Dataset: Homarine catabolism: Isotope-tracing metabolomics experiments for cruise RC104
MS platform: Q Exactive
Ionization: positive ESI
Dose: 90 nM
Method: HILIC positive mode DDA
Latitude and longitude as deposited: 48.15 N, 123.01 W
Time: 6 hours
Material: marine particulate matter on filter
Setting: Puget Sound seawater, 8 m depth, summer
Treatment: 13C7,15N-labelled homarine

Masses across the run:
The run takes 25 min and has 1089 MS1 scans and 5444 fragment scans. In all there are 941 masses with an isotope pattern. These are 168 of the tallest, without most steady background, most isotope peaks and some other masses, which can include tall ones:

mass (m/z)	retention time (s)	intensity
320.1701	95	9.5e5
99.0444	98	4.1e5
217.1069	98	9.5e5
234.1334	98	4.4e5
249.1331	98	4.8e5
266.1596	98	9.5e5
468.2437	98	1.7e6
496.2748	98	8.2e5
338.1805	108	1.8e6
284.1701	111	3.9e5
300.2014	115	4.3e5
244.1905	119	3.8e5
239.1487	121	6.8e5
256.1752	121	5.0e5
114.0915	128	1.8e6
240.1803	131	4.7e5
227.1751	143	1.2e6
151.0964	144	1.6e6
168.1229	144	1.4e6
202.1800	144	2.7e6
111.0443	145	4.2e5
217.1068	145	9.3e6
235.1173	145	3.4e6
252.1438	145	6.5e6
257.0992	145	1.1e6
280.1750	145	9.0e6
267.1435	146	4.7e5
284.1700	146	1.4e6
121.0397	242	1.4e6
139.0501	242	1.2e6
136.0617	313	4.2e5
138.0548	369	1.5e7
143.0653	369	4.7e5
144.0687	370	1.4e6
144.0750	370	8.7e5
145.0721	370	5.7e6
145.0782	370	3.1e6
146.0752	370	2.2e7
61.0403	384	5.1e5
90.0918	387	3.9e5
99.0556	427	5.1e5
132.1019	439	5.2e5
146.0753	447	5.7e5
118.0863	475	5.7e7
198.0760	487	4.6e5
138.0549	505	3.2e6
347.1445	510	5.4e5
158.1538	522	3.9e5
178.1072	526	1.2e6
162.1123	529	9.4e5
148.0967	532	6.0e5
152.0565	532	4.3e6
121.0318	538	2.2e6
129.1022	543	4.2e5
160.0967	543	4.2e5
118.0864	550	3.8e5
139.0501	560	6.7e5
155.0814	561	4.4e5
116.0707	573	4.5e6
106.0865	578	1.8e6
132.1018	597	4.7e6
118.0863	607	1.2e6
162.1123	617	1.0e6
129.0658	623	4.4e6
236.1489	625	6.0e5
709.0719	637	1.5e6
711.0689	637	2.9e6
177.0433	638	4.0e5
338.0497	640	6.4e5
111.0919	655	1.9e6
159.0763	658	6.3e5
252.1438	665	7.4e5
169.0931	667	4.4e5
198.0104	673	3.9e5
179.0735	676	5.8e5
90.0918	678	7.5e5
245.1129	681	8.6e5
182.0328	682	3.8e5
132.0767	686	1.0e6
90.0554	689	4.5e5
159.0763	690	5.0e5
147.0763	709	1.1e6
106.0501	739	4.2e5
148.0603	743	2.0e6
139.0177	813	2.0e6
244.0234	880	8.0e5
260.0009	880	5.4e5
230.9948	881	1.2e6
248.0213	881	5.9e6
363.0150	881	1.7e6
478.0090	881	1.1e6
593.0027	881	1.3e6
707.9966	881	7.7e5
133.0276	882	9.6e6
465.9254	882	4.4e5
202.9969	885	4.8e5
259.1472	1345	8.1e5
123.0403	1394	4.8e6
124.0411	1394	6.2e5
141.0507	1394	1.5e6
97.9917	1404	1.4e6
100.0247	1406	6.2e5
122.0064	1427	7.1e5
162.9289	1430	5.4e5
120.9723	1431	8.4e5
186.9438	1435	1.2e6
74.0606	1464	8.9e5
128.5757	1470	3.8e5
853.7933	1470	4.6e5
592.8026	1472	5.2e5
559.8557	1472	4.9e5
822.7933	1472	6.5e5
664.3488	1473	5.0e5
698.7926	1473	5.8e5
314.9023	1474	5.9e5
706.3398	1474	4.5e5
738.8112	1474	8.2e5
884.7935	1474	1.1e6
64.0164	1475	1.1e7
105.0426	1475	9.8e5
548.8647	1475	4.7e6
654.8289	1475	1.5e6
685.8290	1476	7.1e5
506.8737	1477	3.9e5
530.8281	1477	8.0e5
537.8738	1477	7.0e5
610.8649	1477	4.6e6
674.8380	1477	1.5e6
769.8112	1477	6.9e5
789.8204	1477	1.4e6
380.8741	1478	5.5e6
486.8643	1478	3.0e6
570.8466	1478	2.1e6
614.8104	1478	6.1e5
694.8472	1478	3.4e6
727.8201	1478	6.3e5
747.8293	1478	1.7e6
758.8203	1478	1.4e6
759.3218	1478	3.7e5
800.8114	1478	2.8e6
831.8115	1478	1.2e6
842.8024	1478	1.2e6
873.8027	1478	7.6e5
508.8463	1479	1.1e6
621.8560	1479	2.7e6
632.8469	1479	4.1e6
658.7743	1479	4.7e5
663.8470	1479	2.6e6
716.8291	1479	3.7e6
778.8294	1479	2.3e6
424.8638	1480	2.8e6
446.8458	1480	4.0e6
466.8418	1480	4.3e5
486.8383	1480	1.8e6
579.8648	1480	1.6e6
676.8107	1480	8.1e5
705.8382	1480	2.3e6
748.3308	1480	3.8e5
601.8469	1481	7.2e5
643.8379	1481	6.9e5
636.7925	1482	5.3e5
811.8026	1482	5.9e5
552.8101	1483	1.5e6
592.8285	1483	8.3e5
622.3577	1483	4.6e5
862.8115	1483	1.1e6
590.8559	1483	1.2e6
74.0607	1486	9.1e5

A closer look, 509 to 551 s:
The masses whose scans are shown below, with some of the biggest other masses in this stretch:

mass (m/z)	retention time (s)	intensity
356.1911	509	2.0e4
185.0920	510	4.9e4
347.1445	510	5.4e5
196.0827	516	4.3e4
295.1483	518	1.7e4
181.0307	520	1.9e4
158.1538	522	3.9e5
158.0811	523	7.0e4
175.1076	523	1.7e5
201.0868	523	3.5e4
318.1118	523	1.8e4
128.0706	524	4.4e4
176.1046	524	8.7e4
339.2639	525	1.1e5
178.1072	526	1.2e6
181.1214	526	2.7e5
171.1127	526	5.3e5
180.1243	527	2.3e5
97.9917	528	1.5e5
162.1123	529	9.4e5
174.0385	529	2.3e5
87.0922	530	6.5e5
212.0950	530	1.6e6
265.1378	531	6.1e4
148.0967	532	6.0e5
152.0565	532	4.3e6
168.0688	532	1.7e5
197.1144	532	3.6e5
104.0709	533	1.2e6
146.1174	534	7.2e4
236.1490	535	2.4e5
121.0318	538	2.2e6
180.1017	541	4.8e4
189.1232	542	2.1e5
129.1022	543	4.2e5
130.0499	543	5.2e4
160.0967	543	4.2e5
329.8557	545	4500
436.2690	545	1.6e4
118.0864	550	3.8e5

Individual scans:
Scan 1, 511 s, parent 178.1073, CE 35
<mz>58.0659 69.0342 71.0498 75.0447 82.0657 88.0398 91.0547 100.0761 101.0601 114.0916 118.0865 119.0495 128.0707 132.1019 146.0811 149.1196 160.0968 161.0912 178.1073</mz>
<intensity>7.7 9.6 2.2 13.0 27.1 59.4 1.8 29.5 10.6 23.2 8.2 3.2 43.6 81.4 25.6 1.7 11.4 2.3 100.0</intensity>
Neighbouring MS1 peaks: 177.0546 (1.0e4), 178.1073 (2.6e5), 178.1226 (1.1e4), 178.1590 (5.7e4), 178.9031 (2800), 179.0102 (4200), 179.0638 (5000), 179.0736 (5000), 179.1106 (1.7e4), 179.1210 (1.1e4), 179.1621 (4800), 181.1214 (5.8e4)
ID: C7H16NO4+; most likely C7H15NO4 as [M+H]+. No structure assigned. (p = 0.99). Likely class: Carboxylic acids and derivatives.
Peaks: 178.1073: precursor; 160.0968: C7H14NO3+ (H2O lost); 146.0811: C6H12NO3+ (CH4O lost); 132.1019: C6H14NO2+ (CH2O2 lost); 128.0707: C6H10NO2+; 118.0865: C5H12NO2+ (C2H4O2 lost); 114.0916: C6H12NO+ (CH2O2 + H2O lost); 101.0601: C5H9O2+ (C2H7NO2 lost); 100.0761: C5H10NO+ (C2H6O3 lost); 88.0398: C3H6NO2+ (C4H10O2 lost); 82.0657: C5H8N+; 75.0447: C3H7O2+ (C4H9NO2 lost); 69.0342: C4H5O+; 58.0659: C3H8N+ (C4H8O4 lost)

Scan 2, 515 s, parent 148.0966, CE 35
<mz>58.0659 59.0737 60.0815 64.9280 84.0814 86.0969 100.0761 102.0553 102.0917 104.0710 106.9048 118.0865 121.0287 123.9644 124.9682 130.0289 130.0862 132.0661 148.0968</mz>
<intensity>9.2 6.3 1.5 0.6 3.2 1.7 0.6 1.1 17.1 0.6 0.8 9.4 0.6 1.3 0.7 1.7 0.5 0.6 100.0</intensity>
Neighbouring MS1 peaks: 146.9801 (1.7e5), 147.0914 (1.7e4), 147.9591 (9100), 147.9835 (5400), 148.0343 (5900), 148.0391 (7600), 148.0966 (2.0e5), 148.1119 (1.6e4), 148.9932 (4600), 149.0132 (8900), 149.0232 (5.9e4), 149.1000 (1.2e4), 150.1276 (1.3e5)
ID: Composition C6H14NO3+; not identified further. (p = 1.00). Likely class: Carboxylic acids and derivatives.
Peaks: 148.0968: precursor; 118.0865: C5H12NO2+ (CH2O lost); 102.0917: C5H12NO+ (CH2O2 lost); 102.0553: C4H8NO2+ (C2H6O lost); 86.0969: C5H12N+ (CH2O3 lost); 84.0814: C5H10N+ (CH2O2 + H2O lost); 60.0815: C3H10N+ (C3H4O3 lost); 58.0659: C3H8N+ (C3H6O3 lost)

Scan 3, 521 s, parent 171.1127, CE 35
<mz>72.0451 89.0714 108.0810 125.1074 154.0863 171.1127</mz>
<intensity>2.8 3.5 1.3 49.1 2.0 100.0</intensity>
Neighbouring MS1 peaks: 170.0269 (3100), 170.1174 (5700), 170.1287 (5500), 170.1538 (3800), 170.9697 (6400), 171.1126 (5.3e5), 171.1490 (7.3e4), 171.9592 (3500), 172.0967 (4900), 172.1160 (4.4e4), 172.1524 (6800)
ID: C8H15N2O2+; most likely C8H14N2O2 as [M+H]+. No structure assigned. (p = 0.85). Likely class: Carboxylic acids and derivatives.
Peaks: 171.1127: precursor; 154.0863: C8H12NO2+ (NH3 lost); 125.1074: C7H13N2+ (CH2O2 lost); 89.0714: C3H9N2O+ (C5H6O lost); 72.0451: C3H6NO+ (C5H9NO lost)

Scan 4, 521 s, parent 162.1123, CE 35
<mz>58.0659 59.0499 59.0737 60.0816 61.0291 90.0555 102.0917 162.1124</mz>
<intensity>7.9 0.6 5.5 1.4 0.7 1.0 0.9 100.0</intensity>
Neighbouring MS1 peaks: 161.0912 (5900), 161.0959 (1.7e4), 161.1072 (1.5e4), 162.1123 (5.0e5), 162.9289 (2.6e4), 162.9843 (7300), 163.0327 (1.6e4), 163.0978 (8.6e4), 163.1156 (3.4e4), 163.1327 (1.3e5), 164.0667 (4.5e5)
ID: Composition C7H16NO3+; not identified further. (p = 1.00).
Peaks: 162.1124: precursor; 102.0917: C5H12NO+ (C2H4O2 lost); 90.0555: C3H8NO2+ (C4H8O lost); 61.0291: C2H5O2+ (C5H11NO lost); 60.0816: C3H10N+ (C4H6O3 lost); 59.0499: C3H7O+ (C4H9NO2 lost); 58.0659: C3H8N+ (C4H8O3 lost)

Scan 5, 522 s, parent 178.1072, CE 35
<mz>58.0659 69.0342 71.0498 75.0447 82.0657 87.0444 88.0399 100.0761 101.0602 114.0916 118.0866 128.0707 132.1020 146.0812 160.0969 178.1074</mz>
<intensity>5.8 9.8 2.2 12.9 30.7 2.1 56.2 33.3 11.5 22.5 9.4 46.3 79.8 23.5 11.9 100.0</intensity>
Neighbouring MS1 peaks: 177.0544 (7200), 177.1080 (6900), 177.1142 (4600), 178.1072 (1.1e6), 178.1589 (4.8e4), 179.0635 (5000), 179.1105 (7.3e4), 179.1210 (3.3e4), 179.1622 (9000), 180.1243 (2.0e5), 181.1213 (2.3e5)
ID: C7H16NO4+; most likely C7H15NO4 as [M+H]+. No structure assigned. (p = 0.99). Likely class: Carboxylic acids and derivatives.
Peaks: 178.1074: precursor; 160.0969: C7H14NO3+ (H2O lost); 146.0812: C6H12NO3+ (CH4O lost); 132.1020: C6H14NO2+ (CH2O2 lost); 128.0707: C6H10NO2+; 118.0866: C5H12NO2+ (C2H4O2 lost); 114.0916: C6H12NO+ (CH2O2 + H2O lost); 101.0602: C5H9O2+ (C2H7NO2 lost); 100.0761: C5H10NO+ (C2H6O3 lost); 88.0399: C3H6NO2+ (C4H10O2 lost); 82.0657: C5H8N+; 75.0447: C3H7O2+ (C4H9NO2 lost); 69.0342: C4H5O+; 58.0659: C3H8N+ (C4H8O4 lost)

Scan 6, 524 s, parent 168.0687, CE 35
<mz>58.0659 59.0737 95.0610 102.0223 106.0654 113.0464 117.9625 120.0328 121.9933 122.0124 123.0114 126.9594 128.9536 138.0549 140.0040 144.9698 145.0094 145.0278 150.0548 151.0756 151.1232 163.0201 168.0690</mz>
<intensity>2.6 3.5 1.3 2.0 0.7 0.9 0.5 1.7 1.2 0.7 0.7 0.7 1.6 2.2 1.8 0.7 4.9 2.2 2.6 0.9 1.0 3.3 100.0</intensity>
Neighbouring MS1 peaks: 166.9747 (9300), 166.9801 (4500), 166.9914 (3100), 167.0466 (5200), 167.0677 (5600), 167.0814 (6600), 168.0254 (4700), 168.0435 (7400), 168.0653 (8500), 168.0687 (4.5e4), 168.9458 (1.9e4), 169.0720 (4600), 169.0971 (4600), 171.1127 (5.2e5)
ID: Tentative composition C5H14NO3S+. A better scan would help confirm this.

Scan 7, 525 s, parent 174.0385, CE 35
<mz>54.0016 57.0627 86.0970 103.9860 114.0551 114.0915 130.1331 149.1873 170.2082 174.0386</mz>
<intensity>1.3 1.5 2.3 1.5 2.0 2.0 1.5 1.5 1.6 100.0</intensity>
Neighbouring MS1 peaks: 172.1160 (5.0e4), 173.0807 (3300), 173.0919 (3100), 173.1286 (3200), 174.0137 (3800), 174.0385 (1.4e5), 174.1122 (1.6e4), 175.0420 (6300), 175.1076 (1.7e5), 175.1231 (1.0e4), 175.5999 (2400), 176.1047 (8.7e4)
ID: Composition C5H5N5NaO+; not identified further. This ion alone may not settle the call.

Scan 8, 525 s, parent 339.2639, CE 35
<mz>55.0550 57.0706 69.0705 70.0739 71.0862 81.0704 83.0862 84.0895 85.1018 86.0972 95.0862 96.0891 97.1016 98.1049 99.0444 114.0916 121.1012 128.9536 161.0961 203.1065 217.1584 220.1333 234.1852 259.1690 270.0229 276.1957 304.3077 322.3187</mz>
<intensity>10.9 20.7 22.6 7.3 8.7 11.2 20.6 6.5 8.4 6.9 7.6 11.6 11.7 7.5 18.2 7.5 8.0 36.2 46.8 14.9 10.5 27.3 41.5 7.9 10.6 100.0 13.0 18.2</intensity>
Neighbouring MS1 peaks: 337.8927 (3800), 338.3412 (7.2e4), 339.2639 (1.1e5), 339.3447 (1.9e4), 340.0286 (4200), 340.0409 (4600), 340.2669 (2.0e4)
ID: Ranked ion formulas (unconfirmed): C19H35N2O3+, score 0.63. The first would be C19H34N2O3 as [M+H]+. Under C19H35N2O3+: fragments: 276.1957 C17H26NO2+, 234.1852 C15H24NO+, 161.0961 C11H13O+, 121.1012 C9H13+, 114.0916 C6H12NO+, 99.0444 C5H7O2+, 97.1016 C7H13+, 95.0862 C7H11+, 86.0972 C5H12N+, 85.1018 C6H13+, 83.0862 C6H11+, 81.0704 C6H9+, 71.0862 C5H11+, 69.0705 C5H9+, 57.0706 C4H9+, 55.0550 C4H7+. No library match.

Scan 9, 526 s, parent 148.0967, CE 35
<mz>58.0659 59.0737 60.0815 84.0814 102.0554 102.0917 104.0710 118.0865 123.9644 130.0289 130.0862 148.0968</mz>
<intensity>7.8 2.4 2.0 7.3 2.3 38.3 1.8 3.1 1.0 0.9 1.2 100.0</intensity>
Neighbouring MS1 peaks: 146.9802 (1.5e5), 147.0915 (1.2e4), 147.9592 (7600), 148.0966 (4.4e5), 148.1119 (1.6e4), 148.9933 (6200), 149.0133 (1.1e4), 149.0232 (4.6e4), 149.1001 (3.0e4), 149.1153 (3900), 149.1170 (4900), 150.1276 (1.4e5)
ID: Composition C6H14NO3+; not identified further. (p = 1.00). Likely class: Carboxylic acids and derivatives.
Peaks: 148.0968: precursor; 118.0865: C5H12NO2+ (CH2O lost); 104.0710: C4H10NO2+ (C2H4O lost); 102.0917: C5H12NO+ (CH2O2 lost); 102.0554: C4H8NO2+ (C2H6O lost); 84.0814: C5H10N+ (CH2O2 + H2O lost); 60.0815: C3H10N+ (C3H4O3 lost); 58.0659: C3H8N+ (C3H6O3 lost)

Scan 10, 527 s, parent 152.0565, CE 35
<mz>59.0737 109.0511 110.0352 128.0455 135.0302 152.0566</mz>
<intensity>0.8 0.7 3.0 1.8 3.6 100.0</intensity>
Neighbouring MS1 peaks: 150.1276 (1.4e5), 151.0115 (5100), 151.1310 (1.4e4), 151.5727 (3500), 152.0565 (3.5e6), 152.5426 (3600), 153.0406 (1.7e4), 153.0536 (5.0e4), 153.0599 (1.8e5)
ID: Composition C5H6N5O+; not identified further. (p = 1.00).
Peaks: 152.0566: precursor; 135.0302: C5H3N4O+ (NH3 lost); 110.0352: C4H4N3O+ (CH2N2 lost); 109.0511: C4H5N4+ (HNCO lost)

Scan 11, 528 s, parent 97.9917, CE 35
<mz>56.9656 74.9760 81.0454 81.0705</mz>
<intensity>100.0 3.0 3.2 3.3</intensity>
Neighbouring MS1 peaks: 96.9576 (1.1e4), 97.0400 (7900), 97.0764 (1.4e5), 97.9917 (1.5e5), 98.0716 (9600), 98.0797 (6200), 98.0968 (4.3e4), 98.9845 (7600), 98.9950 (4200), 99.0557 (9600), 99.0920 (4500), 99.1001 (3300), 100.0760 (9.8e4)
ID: Reads as inorganic or metal-containing ion. (p = 0.80)

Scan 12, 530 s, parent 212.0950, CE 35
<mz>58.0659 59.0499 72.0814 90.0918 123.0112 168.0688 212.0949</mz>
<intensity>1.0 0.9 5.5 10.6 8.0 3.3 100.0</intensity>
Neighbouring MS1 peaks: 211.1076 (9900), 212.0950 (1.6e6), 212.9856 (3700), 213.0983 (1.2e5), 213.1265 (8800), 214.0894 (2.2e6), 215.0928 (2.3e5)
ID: Composition C7H18NO4S+; not identified further. (p = 1.00). Likely class: Organic sulfonic acids and derivatives.
Peaks: 212.0949: precursor; 168.0688: C5H14NO3S+ (C2H4O lost); 123.0112: C3H7O3S+ (C4H11NO lost); 90.0918: C4H12NO+ (C3H6O3S lost); 72.0814: C4H10N+ (C3H8O4S lost); 59.0499: C3H7O+ (C4H11NO3S lost); 58.0659: C3H8N+ (C4H10O4S lost)

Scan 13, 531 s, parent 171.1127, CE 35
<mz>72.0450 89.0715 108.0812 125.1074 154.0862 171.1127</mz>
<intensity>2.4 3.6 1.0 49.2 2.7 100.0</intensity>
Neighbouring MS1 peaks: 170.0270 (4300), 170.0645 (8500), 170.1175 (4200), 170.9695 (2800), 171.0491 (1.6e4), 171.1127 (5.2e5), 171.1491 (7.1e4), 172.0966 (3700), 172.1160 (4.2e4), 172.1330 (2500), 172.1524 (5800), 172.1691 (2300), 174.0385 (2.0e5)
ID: C8H15N2O2+; most likely C8H14N2O2 as [M+H]+. No structure assigned. (p = 0.85). Likely class: Carboxylic acids and derivatives.
Peaks: 171.1127: precursor; 154.0862: C8H12NO2+ (NH3 lost); 125.1074: C7H13N2+ (CH2O2 lost); 89.0715: C3H9N2O+ (C5H6O lost); 72.0450: C3H6NO+ (C5H9NO lost)

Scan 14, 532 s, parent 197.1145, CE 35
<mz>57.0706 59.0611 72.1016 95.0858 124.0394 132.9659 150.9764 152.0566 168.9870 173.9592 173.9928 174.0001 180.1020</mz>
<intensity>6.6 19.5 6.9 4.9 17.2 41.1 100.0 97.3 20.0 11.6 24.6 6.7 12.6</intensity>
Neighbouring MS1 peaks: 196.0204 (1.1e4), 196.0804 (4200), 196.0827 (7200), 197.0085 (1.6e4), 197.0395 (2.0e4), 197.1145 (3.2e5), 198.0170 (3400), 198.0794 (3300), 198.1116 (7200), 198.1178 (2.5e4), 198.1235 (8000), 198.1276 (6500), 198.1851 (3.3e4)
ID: Precursor loses C2H7N to 152.0566. Small ions: 124.0394 C6H6NO2+. Formula: undetermined. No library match.

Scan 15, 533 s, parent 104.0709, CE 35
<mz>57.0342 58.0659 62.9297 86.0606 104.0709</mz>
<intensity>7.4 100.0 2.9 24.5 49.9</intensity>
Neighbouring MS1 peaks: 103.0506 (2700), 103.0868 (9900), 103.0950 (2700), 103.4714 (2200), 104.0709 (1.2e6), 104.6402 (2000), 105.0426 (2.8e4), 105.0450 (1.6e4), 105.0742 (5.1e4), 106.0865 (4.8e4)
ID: Tentatively 3-aminoisobutanoic acid, CC(CN)C(=O)O or a related isomer (C4H9NO2, [M+H]+). (p = 0.58).
Chance of each structure for C4H9NO2 [M+H]+: 3-aminoisobutanoic acid, CC(CN)C(=O)O (35%); something else (65%)
Peaks: 104.0709: precursor; 86.0606: C4H8NO+ (H2O lost); 58.0659: C3H8N+ (CH2O2 lost); 57.0342: C3H5O+ (CH5NO lost)

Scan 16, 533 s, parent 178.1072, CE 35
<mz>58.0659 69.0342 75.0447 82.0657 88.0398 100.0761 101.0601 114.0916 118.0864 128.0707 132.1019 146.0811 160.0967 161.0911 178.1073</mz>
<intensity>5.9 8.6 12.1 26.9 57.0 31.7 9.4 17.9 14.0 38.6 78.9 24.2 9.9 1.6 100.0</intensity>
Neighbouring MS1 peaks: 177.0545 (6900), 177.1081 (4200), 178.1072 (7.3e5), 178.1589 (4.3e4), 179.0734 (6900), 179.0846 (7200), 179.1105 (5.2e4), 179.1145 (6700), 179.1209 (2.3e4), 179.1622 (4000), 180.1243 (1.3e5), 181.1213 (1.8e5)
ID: C7H16NO4+; most likely C7H15NO4 as [M+H]+. No structure assigned. (p = 0.99). Likely class: Carboxylic acids and derivatives.
Peaks: 178.1073: precursor; 160.0967: C7H14NO3+ (H2O lost); 146.0811: C6H12NO3+ (CH4O lost); 132.1019: C6H14NO2+ (CH2O2 lost); 128.0707: C6H10NO2+; 118.0864: C5H12NO2+ (C2H4O2 lost); 114.0916: C6H12NO+ (CH2O2 + H2O lost); 101.0601: C5H9O2+ (C2H7NO2 lost); 100.0761: C5H10NO+ (C2H6O3 lost); 88.0398: C3H6NO2+ (C4H10O2 lost); 82.0657: C5H8N+; 75.0447: C3H7O2+ (C4H9NO2 lost); 69.0342: C4H5O+; 58.0659: C3H8N+ (C4H8O4 lost)

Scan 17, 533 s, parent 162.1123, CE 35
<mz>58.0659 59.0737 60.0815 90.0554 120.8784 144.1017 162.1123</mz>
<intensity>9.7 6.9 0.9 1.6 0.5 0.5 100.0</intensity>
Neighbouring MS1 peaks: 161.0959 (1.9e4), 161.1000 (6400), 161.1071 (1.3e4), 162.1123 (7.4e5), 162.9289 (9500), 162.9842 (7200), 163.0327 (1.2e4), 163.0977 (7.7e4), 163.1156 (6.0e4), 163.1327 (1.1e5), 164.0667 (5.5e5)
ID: Composition C7H16NO3+; not identified further. (p = 1.00).
Peaks: 162.1123: precursor; 144.1017: C7H14NO2+ (H2O lost); 90.0554: C3H8NO2+ (C4H8O lost); 60.0815: C3H10N+ (C4H6O3 lost); 58.0659: C3H8N+ (C4H8O3 lost)

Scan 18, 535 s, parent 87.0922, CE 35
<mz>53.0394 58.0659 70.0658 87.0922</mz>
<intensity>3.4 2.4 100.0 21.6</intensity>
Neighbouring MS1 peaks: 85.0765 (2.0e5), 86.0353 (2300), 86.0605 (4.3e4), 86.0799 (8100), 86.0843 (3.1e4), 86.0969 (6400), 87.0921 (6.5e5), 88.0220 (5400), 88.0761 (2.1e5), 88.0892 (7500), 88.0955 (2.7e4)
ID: C4H11N2+; most likely C4H10N2 as [M+H]+. No structure assigned. (p = 0.85).
Chance of each structure for C4H10N2 [M+H]+: 2-methylprop-1-ene-1,1-diamine, CC(C)=C(N)N (11%); 1-imino-2-methylpropan-2-amine, CC(C)(N)C=N (4%); but-3-ene-1,1-diamine, C=CCC(N)N (4%); 2-(methylideneamino)propan-2-amine, C=NC(C)(C)N (4%); pyrrolidin-3-amine, NC1CCNC1 (3%); something else (74%)
Peaks: 87.0922: precursor; 70.0658: C4H8N+ (NH3 lost)

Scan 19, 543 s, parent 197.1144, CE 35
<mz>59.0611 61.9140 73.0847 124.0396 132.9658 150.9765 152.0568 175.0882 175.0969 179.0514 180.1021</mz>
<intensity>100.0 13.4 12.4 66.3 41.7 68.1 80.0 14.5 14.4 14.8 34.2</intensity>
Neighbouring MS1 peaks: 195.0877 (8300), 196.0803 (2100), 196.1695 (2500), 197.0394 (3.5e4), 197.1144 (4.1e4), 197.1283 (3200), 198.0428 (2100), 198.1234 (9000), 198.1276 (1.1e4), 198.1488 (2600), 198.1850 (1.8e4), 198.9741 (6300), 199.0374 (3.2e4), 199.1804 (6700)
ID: Precursor loses C2H7N to 152.0568. Small ions: 124.0396 C6H6NO2+. Formula: undetermined. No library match.

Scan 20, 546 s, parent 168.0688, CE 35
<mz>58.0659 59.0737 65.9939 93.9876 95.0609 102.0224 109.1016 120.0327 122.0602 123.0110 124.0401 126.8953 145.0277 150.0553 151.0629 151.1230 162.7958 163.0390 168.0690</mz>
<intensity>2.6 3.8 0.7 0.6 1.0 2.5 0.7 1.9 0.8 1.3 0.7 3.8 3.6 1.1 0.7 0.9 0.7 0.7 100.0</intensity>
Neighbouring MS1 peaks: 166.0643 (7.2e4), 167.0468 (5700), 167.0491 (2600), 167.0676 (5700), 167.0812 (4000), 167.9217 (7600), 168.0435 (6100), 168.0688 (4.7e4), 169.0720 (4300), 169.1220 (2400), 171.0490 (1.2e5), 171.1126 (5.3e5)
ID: Composition C5H14NO3S+; not identified further. A better scan would help confirm this.

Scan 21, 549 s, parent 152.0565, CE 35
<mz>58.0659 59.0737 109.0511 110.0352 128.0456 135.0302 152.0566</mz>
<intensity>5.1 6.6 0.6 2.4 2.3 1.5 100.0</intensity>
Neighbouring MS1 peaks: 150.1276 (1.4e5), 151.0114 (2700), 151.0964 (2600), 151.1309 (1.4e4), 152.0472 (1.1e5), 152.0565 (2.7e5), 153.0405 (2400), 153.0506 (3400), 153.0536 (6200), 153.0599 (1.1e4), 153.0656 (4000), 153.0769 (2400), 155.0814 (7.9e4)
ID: Precursor loses NH3 to 135.0302. Small ions: 135.0302 C5H3N4O+, 110.0352 C4H4N3O+, 109.0511 C4H5N4+. Formula: undetermined. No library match.

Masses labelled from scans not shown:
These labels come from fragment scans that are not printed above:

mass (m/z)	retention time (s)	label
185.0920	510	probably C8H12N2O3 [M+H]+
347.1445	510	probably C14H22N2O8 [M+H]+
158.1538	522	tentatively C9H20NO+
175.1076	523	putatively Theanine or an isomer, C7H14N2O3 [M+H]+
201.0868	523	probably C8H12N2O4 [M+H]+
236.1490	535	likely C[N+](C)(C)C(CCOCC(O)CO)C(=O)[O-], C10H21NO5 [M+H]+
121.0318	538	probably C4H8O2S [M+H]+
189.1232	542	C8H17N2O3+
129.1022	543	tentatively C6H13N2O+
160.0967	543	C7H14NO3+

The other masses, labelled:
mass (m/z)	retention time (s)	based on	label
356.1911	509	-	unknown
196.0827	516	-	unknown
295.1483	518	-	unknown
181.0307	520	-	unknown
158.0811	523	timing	probably [M+H-NH3]+ of the molecule that gives 175.1076 (putatively Theanine or an isomer)
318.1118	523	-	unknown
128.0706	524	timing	probably an in-source fragment of the molecule that gives 178.1072 (C7H15NO4)
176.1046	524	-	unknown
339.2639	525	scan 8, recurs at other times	unknown (perhaps background, or a peak's tail)
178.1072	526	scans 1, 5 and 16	probably C7H15NO4 [M+H]+
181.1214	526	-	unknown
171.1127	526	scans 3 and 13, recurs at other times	probably C8H14N2O2 [M+H]+ (perhaps background, or a peak's tail)
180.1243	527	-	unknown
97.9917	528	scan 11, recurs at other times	probably an inorganic or metal-containing ion (perhaps background, or a peak's tail)
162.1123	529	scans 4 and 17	C7H16NO3+
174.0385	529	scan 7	probably C5H5N5NaO+
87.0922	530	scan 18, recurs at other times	probably C4H10N2 [M+H]+ (perhaps background, or a peak's tail)
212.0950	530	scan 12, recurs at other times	C7H18NO4S+ (perhaps background, or a peak's tail)
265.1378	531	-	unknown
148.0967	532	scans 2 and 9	C6H14NO3+
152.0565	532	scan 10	C5H6N5O+
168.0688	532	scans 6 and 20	tentatively C5H14NO3S+
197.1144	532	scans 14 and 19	unknown
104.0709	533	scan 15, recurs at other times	tentatively 3-aminoisobutanoic acid or an isomer, C4H9NO2 [M+H]+ (perhaps background, or a peak's tail)
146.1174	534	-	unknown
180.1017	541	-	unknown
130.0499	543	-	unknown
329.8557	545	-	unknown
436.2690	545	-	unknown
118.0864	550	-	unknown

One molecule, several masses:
- At 523 s, 2 masses probably come from one molecule, putatively Theanine or an isomer (C7H14N2O3): 175.1076 [M+H]+ and 158.0811 [M+H-NH3]+.
- At 526 s, 2 masses probably come from one molecule, C7H15NO4: 178.1072 [M+H]+ and 128.0706 fragment.